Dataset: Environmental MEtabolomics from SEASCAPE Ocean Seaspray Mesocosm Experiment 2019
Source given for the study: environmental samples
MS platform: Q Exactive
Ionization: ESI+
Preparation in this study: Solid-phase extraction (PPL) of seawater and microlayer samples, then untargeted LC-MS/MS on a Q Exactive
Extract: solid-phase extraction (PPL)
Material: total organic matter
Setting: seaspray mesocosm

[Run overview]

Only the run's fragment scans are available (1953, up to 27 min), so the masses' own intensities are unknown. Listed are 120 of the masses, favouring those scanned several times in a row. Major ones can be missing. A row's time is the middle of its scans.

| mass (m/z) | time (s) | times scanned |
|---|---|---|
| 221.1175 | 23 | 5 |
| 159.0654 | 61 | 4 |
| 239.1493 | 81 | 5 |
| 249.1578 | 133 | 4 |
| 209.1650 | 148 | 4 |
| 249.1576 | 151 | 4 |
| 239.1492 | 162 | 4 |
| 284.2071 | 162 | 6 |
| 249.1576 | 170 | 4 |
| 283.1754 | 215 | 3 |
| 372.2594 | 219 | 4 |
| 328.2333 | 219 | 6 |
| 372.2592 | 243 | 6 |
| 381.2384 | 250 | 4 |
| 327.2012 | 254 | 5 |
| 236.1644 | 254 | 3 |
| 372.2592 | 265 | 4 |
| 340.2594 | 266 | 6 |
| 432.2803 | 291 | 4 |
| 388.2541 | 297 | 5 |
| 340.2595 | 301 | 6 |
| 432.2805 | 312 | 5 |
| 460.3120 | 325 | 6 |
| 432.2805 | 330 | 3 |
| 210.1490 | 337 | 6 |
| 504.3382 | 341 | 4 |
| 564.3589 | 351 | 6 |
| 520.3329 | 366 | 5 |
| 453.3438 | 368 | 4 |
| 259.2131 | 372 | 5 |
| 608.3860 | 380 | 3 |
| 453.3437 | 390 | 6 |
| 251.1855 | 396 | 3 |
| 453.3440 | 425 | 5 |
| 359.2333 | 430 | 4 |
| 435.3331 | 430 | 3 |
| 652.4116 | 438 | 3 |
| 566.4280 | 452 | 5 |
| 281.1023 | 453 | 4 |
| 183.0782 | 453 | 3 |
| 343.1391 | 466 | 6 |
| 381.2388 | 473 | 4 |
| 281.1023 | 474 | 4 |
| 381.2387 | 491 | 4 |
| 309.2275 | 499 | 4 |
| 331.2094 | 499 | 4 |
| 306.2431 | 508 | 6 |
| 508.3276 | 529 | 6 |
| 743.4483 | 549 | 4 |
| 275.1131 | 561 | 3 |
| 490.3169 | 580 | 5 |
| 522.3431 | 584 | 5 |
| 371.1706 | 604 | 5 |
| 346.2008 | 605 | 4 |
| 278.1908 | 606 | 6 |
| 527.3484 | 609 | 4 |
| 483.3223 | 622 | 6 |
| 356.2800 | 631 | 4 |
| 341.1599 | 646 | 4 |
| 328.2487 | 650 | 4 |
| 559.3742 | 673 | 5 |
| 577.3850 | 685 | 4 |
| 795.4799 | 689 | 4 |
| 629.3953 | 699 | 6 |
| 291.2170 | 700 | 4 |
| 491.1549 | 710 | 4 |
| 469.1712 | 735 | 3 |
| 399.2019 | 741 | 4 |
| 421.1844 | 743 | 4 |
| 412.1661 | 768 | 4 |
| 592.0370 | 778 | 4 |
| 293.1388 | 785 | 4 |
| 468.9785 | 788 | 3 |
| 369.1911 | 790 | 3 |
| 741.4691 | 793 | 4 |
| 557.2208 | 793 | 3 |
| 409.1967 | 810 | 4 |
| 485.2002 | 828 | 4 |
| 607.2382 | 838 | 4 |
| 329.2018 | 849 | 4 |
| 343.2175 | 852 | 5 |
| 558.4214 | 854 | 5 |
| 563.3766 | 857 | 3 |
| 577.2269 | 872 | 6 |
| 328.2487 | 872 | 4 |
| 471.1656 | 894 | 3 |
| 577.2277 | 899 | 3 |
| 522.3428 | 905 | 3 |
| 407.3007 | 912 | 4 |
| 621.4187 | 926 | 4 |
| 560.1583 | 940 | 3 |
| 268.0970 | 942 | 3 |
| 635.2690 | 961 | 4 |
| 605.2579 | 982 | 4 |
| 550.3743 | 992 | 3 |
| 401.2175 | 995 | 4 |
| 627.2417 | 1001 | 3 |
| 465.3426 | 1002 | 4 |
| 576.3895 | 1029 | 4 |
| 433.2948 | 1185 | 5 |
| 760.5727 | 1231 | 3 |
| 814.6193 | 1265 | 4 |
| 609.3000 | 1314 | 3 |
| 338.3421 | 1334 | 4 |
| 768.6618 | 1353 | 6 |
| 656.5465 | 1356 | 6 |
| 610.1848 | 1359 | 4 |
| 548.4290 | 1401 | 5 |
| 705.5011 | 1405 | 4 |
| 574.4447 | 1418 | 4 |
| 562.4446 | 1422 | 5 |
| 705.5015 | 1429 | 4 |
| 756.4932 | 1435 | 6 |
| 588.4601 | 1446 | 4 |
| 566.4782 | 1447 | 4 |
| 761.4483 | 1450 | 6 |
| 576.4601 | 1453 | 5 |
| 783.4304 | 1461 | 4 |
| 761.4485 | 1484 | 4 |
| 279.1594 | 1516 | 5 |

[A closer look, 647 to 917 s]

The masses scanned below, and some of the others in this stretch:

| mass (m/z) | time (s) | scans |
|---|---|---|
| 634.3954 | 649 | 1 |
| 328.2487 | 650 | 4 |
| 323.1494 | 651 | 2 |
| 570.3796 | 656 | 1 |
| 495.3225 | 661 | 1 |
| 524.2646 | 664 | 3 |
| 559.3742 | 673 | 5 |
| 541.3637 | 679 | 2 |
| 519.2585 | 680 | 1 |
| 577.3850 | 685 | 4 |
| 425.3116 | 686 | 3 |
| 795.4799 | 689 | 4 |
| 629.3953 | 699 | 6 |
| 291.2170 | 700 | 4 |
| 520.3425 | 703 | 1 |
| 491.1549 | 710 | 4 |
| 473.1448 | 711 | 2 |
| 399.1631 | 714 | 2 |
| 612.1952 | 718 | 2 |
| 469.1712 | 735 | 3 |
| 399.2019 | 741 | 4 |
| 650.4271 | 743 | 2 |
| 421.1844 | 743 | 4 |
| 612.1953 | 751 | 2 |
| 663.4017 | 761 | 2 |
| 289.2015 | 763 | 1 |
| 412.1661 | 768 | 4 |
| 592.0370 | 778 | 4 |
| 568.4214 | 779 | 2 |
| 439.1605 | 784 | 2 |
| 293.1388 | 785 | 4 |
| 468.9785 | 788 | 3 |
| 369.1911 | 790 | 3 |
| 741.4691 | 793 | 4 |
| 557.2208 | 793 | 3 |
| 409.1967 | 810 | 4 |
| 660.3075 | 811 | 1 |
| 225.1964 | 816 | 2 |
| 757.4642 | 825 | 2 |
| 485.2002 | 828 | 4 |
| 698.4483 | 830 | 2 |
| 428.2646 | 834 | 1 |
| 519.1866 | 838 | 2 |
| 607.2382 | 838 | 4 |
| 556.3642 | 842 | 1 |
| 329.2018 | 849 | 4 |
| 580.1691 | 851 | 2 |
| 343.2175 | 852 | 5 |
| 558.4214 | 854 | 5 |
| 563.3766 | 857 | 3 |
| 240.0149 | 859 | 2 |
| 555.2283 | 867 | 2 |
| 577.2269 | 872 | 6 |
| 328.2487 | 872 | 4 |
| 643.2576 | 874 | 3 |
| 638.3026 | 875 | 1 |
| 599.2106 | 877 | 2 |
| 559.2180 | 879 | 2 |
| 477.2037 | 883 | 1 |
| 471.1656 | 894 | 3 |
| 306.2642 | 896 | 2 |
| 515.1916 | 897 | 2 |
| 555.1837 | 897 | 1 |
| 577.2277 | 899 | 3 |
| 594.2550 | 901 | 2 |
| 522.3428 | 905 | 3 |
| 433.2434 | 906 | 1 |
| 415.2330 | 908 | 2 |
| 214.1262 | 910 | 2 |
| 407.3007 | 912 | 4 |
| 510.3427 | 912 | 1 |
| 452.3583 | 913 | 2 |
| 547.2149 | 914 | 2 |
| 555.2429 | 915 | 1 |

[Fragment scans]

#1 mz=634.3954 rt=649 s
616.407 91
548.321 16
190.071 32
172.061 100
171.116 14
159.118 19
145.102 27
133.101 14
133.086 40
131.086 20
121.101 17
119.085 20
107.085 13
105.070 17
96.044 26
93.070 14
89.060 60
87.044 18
Fragment formulas: 190.071 C7H12NO5+, 172.061 C7H10NO4+, 145.102 C11H13+. Ion formula probably C35H56NO9+. Estimated probability 0.78.

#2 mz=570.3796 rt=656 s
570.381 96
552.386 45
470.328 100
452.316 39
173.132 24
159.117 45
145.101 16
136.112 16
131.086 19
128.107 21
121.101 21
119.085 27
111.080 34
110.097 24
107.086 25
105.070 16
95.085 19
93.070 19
Composition C34H52NO6+; not identified further. Estimated probability 0.99.

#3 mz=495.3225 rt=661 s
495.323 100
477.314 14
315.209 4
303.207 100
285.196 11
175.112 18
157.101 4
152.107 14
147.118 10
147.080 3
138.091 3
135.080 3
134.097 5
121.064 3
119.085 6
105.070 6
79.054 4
Composition C30H43N2O4+; not identified further. Estimated probability 0.97.

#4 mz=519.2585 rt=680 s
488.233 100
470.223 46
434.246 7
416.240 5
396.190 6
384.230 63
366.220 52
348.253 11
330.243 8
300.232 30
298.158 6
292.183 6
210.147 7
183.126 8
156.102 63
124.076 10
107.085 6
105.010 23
Low-mass fragments fit 156.102 C8H14NO2+, 124.076 C7H10NO+, 107.085 C8H11+.

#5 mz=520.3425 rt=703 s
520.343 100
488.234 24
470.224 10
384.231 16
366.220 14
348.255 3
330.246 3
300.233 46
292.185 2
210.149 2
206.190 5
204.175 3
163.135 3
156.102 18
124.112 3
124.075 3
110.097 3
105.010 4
Low-mass fragments fit 156.102 C8H14NO2+, 124.112 C8H14N+, 124.075 C7H10NO+, 110.097 C7H12N+.

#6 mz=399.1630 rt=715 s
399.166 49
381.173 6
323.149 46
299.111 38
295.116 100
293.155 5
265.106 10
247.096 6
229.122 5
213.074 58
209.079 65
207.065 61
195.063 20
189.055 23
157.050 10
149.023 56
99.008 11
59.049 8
Ion formula probably C17H28NaO9+. Another ion of the same compound would help confirm this. Estimated probability 0.65.

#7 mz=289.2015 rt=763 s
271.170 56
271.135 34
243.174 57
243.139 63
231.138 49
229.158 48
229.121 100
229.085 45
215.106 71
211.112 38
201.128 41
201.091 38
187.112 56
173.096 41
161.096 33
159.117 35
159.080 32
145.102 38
Ion formula probably C15H29O5+. The call may need more than this one scan.

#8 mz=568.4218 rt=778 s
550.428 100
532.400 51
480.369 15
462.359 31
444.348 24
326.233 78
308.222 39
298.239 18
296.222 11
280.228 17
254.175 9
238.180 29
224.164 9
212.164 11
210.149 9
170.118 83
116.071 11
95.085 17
Neutral losses: 2 H2O to 532.400. Ion formula probably C32H58NO7+. This scan alone may not settle the call. Estimated probability 0.81.

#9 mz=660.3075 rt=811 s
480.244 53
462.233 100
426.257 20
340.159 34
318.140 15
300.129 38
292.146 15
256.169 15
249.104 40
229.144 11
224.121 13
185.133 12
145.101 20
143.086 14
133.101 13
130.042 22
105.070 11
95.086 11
Neutral losses: C6H12O6 to 480.244. Low-mass fragments fit 145.101 C11H13+, 143.086 C11H11+, 133.101 C10H13+, 105.070 C8H9+, 95.086 C7H11+.

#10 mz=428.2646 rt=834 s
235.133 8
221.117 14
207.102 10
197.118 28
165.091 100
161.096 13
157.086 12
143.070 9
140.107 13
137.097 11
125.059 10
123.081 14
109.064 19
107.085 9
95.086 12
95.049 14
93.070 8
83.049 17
C22H38NO7+; most likely C22H37NO7 as [M+H]+. No structure assigned. Estimated probability 0.88.

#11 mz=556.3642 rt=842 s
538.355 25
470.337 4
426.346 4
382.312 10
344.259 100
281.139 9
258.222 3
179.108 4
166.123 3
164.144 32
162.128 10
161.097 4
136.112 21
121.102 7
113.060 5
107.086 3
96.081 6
Neutral losses: H2O to 538.355. C33H50NO6+; most likely C33H49NO6 as [M+H]+. No structure assigned. Estimated probability 0.77.

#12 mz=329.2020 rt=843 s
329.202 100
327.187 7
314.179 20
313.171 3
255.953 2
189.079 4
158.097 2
Ion formula probably C23H25N2+. Estimated probability 0.87.

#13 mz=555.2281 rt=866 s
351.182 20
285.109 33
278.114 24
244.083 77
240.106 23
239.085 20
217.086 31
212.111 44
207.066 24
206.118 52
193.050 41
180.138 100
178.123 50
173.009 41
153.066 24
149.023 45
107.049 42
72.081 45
Ion formula probably C25H39N4O6S2+. Estimated probability 0.67.
Chance of each structure for C25H38N4O6S2 [M+H]+: CC=C1NC(=O)C2CCSSCCC=CC(CC(=O)NC(C(C)C)C(=O)N2)OC(=O)C(C(C)C)NC1=O: 8% | CC=C1NC(=O)C2CSSCCC=CC(CC(=O)NC(C(C)C)C(=O)N2)OC(=O)C(C(C)CC)NC1=O (in silico): 4% | something else: 88%

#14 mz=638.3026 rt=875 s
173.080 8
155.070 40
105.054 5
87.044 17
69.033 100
Likely CC(O)CC(=O)OC(C)CC(=O)OC(C)CC(=O)OC(C)CC(=O)OC(C)CC(=O)OC(C)CC(=O)OC(C)CC(=O)O (C28H44O15, [M+NH4]+). Estimated probability 0.78. Likely class: Carboxylic acids and derivatives.
Chance of each structure for C28H44O15 [M+NH4]+: CC(O)CC(=O)OC(C)CC(=O)OC(C)CC(=O)OC(C)CC(=O)OC(C)CC(=O)OC(C)CC(=O)OC(C)CC(=O)O: 78% | something else: 22%

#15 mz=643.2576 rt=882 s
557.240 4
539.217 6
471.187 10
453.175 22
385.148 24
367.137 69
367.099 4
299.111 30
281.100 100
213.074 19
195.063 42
Appears at about the same time as scan 14, and together they fit one molecule, C28H44O15, as [M+NH4]+ there and [M+Na]+ here. Likely CC(O)CC(=O)OC(C)CC(=O)OC(C)CC(=O)OC(C)CC(=O)OC(C)CC(=O)OC(C)CC(=O)OC(C)CC(=O)O (C28H44O15, [M+Na]+). Estimated probability 0.79. Likely class: Carboxylic acids and derivatives.
Chance of each structure for C28H44O15 [M+Na]+: CC(O)CC(=O)OC(C)CC(=O)OC(C)CC(=O)OC(C)CC(=O)OC(C)CC(=O)OC(C)CC(=O)OC(C)CC(=O)O: 79% | something else: 21%

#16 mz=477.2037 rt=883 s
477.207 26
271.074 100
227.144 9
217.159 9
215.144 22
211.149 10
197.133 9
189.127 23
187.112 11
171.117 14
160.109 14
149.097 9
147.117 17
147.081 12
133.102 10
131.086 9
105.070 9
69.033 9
Low-mass fragments fit 171.117 C13H15+, 147.117 C11H15+, 133.102 C10H13+, 131.086 C10H11+, 69.033 C4H5O+.

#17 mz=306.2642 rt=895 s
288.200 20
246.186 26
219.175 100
Ion formula probably C16H36NO4+. This scan alone may not settle the call.

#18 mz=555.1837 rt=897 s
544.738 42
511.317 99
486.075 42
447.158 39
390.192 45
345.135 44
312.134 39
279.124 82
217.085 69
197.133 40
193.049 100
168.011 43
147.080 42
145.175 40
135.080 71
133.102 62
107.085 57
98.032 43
Ion formula probably C27H32NaO11+. This scan alone may not settle the call. Estimated probability 0.77.

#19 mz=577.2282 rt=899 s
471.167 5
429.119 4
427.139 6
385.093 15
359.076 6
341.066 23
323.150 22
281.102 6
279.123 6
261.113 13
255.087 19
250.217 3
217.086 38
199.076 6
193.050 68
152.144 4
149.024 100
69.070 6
C29H37O12+; most likely C29H36O12 as [M+H]+. No structure assigned. Estimated probability 0.74.

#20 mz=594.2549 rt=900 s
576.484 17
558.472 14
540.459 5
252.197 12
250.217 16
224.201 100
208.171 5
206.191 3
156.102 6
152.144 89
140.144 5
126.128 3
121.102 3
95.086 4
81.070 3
Ion formula probably C29H40NO12+. Another ion of the same compound would help confirm this. Estimated probability 0.76.

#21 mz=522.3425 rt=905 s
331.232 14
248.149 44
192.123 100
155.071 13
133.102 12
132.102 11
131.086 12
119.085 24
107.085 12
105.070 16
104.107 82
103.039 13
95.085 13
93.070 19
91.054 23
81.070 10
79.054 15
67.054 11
C29H48NO7+; most likely C29H47NO7 as [M+H]+. No structure assigned. Estimated probability 0.74.

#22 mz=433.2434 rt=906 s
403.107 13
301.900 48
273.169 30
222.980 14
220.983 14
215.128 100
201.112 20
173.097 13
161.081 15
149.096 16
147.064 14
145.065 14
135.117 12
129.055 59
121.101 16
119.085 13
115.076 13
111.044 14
C21H37O9+; most likely C21H36O9 as [M+H]+. No structure assigned. Estimated probability 0.86.

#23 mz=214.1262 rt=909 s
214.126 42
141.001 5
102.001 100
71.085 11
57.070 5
Assigned ions: 102.001 C3H4NOS+, 71.085 C5H11+, 57.070 C4H9+. [M+H]+ of C11H19NOS: Octhilinone, CCCCCCCCn1sccc1=O. Estimated probability 0.91. Likely class: Heteroaromatic compounds.
Chance of each structure for C11H19NOS [M+H]+: Octhilinone, CCCCCCCCn1sccc1=O: 91% | something else: 9%

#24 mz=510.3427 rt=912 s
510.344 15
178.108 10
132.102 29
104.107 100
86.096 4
[M+H]+ of C28H47NO7; a weak lead is LDGCC 18:4, CCC=CCC=CCC=CCC=CCCCCC(=O)OCC(O)COC(OCC[N+](C)(C)C)C(=O)[O-] or something close to it. Estimated probability 0.58. Likely class: Fatty Acyls.

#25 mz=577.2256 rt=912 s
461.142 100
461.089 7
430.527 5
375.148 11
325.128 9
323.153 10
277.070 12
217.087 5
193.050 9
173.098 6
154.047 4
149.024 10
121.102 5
Fragment formulas: 461.142 C21H26NaO10+, 277.070 C14H13O6+. C27H38NaO12+; most likely C27H38O12 as [M+Na]+. No structure assigned. Estimated probability 0.90. Likely class: Benzene and substituted derivatives.

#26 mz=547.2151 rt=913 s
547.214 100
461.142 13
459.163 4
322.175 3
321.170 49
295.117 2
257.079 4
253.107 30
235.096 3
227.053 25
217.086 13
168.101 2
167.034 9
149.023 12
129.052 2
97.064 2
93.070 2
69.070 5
Assigned product ions: 461.142 C21H26NaO10+, 321.170 C18H25O5+, 253.107 C13H17O5+, 227.053 C8H12NaO6+, 217.086 C13H13O3+, 149.023 C8H5O3+. C26H36NaO11+; most likely C26H36O11 as [M+Na]+. No structure assigned. Estimated probability 0.82.

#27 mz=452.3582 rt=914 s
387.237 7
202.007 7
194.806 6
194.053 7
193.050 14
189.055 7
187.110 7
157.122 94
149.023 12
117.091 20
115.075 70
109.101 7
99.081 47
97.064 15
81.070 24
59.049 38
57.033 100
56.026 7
Assigned ions: 157.122 C9H17O2+, 115.075 C6H11O2+, 57.033 C3H5O+. C23H50NO7+; most likely C23H46O7 as [M+NH4]+. No structure assigned. Estimated probability 0.91. Likely class: Organooxygen compounds.

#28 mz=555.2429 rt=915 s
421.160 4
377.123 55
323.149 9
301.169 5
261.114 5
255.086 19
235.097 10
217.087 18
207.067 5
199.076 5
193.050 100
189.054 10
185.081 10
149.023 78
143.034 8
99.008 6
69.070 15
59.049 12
C27H39O12+; most likely C27H38O12 as [M+H]+. No structure assigned. This scan alone may not settle the call. Estimated probability 0.74.

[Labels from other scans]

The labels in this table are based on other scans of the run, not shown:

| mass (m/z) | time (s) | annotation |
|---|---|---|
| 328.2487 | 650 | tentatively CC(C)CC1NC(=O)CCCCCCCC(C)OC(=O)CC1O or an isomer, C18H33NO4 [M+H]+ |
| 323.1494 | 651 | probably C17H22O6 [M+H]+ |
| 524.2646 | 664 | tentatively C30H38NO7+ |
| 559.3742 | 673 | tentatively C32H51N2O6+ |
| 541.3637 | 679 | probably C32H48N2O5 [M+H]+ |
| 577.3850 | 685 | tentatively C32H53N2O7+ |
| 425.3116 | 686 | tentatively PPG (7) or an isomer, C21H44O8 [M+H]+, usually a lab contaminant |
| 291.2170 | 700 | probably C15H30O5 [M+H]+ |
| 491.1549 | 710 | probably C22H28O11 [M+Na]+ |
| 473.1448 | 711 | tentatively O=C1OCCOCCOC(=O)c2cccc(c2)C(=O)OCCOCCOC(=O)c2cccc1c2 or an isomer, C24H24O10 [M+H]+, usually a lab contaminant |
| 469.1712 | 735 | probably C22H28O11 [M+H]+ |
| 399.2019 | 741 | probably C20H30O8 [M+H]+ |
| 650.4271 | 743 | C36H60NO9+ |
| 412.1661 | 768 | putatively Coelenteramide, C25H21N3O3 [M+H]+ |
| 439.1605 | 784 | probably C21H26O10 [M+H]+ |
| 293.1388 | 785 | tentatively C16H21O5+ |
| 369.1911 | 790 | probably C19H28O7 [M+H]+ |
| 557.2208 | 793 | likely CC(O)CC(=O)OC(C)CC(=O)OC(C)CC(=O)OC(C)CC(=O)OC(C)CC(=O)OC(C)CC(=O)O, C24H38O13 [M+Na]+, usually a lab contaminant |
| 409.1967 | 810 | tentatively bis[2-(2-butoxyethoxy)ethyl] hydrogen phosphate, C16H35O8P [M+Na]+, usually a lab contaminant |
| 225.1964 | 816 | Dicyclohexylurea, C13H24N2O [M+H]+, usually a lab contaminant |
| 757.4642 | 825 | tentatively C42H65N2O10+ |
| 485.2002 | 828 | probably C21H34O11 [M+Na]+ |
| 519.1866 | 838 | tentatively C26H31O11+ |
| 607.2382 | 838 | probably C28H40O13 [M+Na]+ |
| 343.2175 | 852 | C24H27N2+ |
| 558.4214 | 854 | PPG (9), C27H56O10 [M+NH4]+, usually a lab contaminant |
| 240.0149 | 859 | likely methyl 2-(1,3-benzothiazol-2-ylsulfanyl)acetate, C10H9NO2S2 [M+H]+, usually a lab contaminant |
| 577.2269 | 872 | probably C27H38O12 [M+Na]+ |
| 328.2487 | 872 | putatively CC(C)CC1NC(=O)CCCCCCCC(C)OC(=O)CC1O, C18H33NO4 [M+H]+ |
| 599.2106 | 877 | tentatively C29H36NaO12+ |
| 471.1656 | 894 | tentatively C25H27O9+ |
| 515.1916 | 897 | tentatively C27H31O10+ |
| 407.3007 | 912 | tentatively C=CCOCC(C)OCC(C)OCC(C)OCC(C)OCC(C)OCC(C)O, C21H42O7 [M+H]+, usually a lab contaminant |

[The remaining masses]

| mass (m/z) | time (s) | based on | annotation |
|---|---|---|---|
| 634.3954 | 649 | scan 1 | tentatively C35H56NO9+ |
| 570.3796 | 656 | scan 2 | C34H52NO6+ |
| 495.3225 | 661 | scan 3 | C30H43N2O4+ |
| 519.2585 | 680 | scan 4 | unlabelled |
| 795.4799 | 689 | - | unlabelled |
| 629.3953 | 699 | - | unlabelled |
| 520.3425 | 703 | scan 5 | unlabelled |
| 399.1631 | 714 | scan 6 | tentatively C17H28NaO9+ |
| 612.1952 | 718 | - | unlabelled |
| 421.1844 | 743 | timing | probably [M+Na]+ of the molecule that gives 399.2019 (C20H30O8) |
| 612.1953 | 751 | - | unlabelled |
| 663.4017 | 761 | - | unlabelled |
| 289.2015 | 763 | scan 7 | tentatively C15H29O5+ |
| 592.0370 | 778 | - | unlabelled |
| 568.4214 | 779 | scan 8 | tentatively C32H58NO7+ |
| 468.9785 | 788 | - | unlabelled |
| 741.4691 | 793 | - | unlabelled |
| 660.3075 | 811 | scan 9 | unlabelled |
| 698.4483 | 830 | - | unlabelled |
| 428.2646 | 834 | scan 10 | probably C22H37NO7 [M+H]+ |
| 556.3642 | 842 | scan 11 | probably C33H49NO6 [M+H]+ |
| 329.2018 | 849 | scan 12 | tentatively C23H25N2+ |
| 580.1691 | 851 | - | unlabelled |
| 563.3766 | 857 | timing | probably [M+Na]+ of the molecule that gives 558.4214 (PPG (9)), usually a lab contaminant |
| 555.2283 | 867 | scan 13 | tentatively C25H39N4O6S2+ |
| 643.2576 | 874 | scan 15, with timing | probably [M+Na]+ of the molecule that gives 638.3026 (C28H44O15), usually a lab contaminant |
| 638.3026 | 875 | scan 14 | likely CC(O)CC(=O)OC(C)CC(=O)OC(C)CC(=O)OC(C)CC(=O)OC(C)CC(=O)OC(C)CC(=O)OC(C)CC(=O)O, C28H44O15 [M+NH4]+, usually a lab contaminant |
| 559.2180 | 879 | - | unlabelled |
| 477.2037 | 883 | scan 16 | unlabelled |
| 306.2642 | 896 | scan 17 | tentatively C16H36NO4+ |
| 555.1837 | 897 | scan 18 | tentatively C27H32NaO11+ |
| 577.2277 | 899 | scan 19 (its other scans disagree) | probably C29H36O12 [M+H]+ |
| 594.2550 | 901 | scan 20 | tentatively C29H40NO12+ |
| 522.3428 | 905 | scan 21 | probably C29H47NO7 [M+H]+ |
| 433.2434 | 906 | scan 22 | probably C21H36O9 [M+H]+ |
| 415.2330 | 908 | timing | probably [M+H-H2O]+ of the molecule that gives 433.2434 (C21H36O9) |
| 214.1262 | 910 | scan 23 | Octhilinone, C11H19NOS [M+H]+, usually a lab contaminant |
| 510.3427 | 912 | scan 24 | tentatively LDGCC 18:4 or an isomer, C28H47NO7 [M+H]+ |
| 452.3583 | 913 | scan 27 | probably C23H46O7 [M+NH4]+ |
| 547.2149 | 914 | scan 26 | probably C26H36O11 [M+Na]+ |
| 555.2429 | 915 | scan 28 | probably C27H38O12 [M+H]+ |

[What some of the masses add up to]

- At 741 s, 2 masses probably come from one molecule, C20H30O8: 399.2019 [M+H]+ and 421.1844 [M+Na]+.
- At 854 s, 2 masses probably come from one molecule, PPG (9) (C27H56O10), usually a lab contaminant: 558.4214 [M+NH4]+ and 563.3766 [M+Na]+.
- At 875 s, 2 masses probably come from one molecule, likely CC(O)CC(=O)OC(C)CC(=O)OC(C)CC(=O)OC(C)CC(=O)OC(C)CC(=O)OC(C)CC(=O)OC(C)CC(=O)O (C28H44O15), usually a lab contaminant: 638.3026 [M+NH4]+ and 643.2576 [M+Na]+.
- At 906 s, 2 masses probably come from one molecule, C21H36O9: 433.2434 [M+H]+ and 415.2330 [M+H-H2O]+.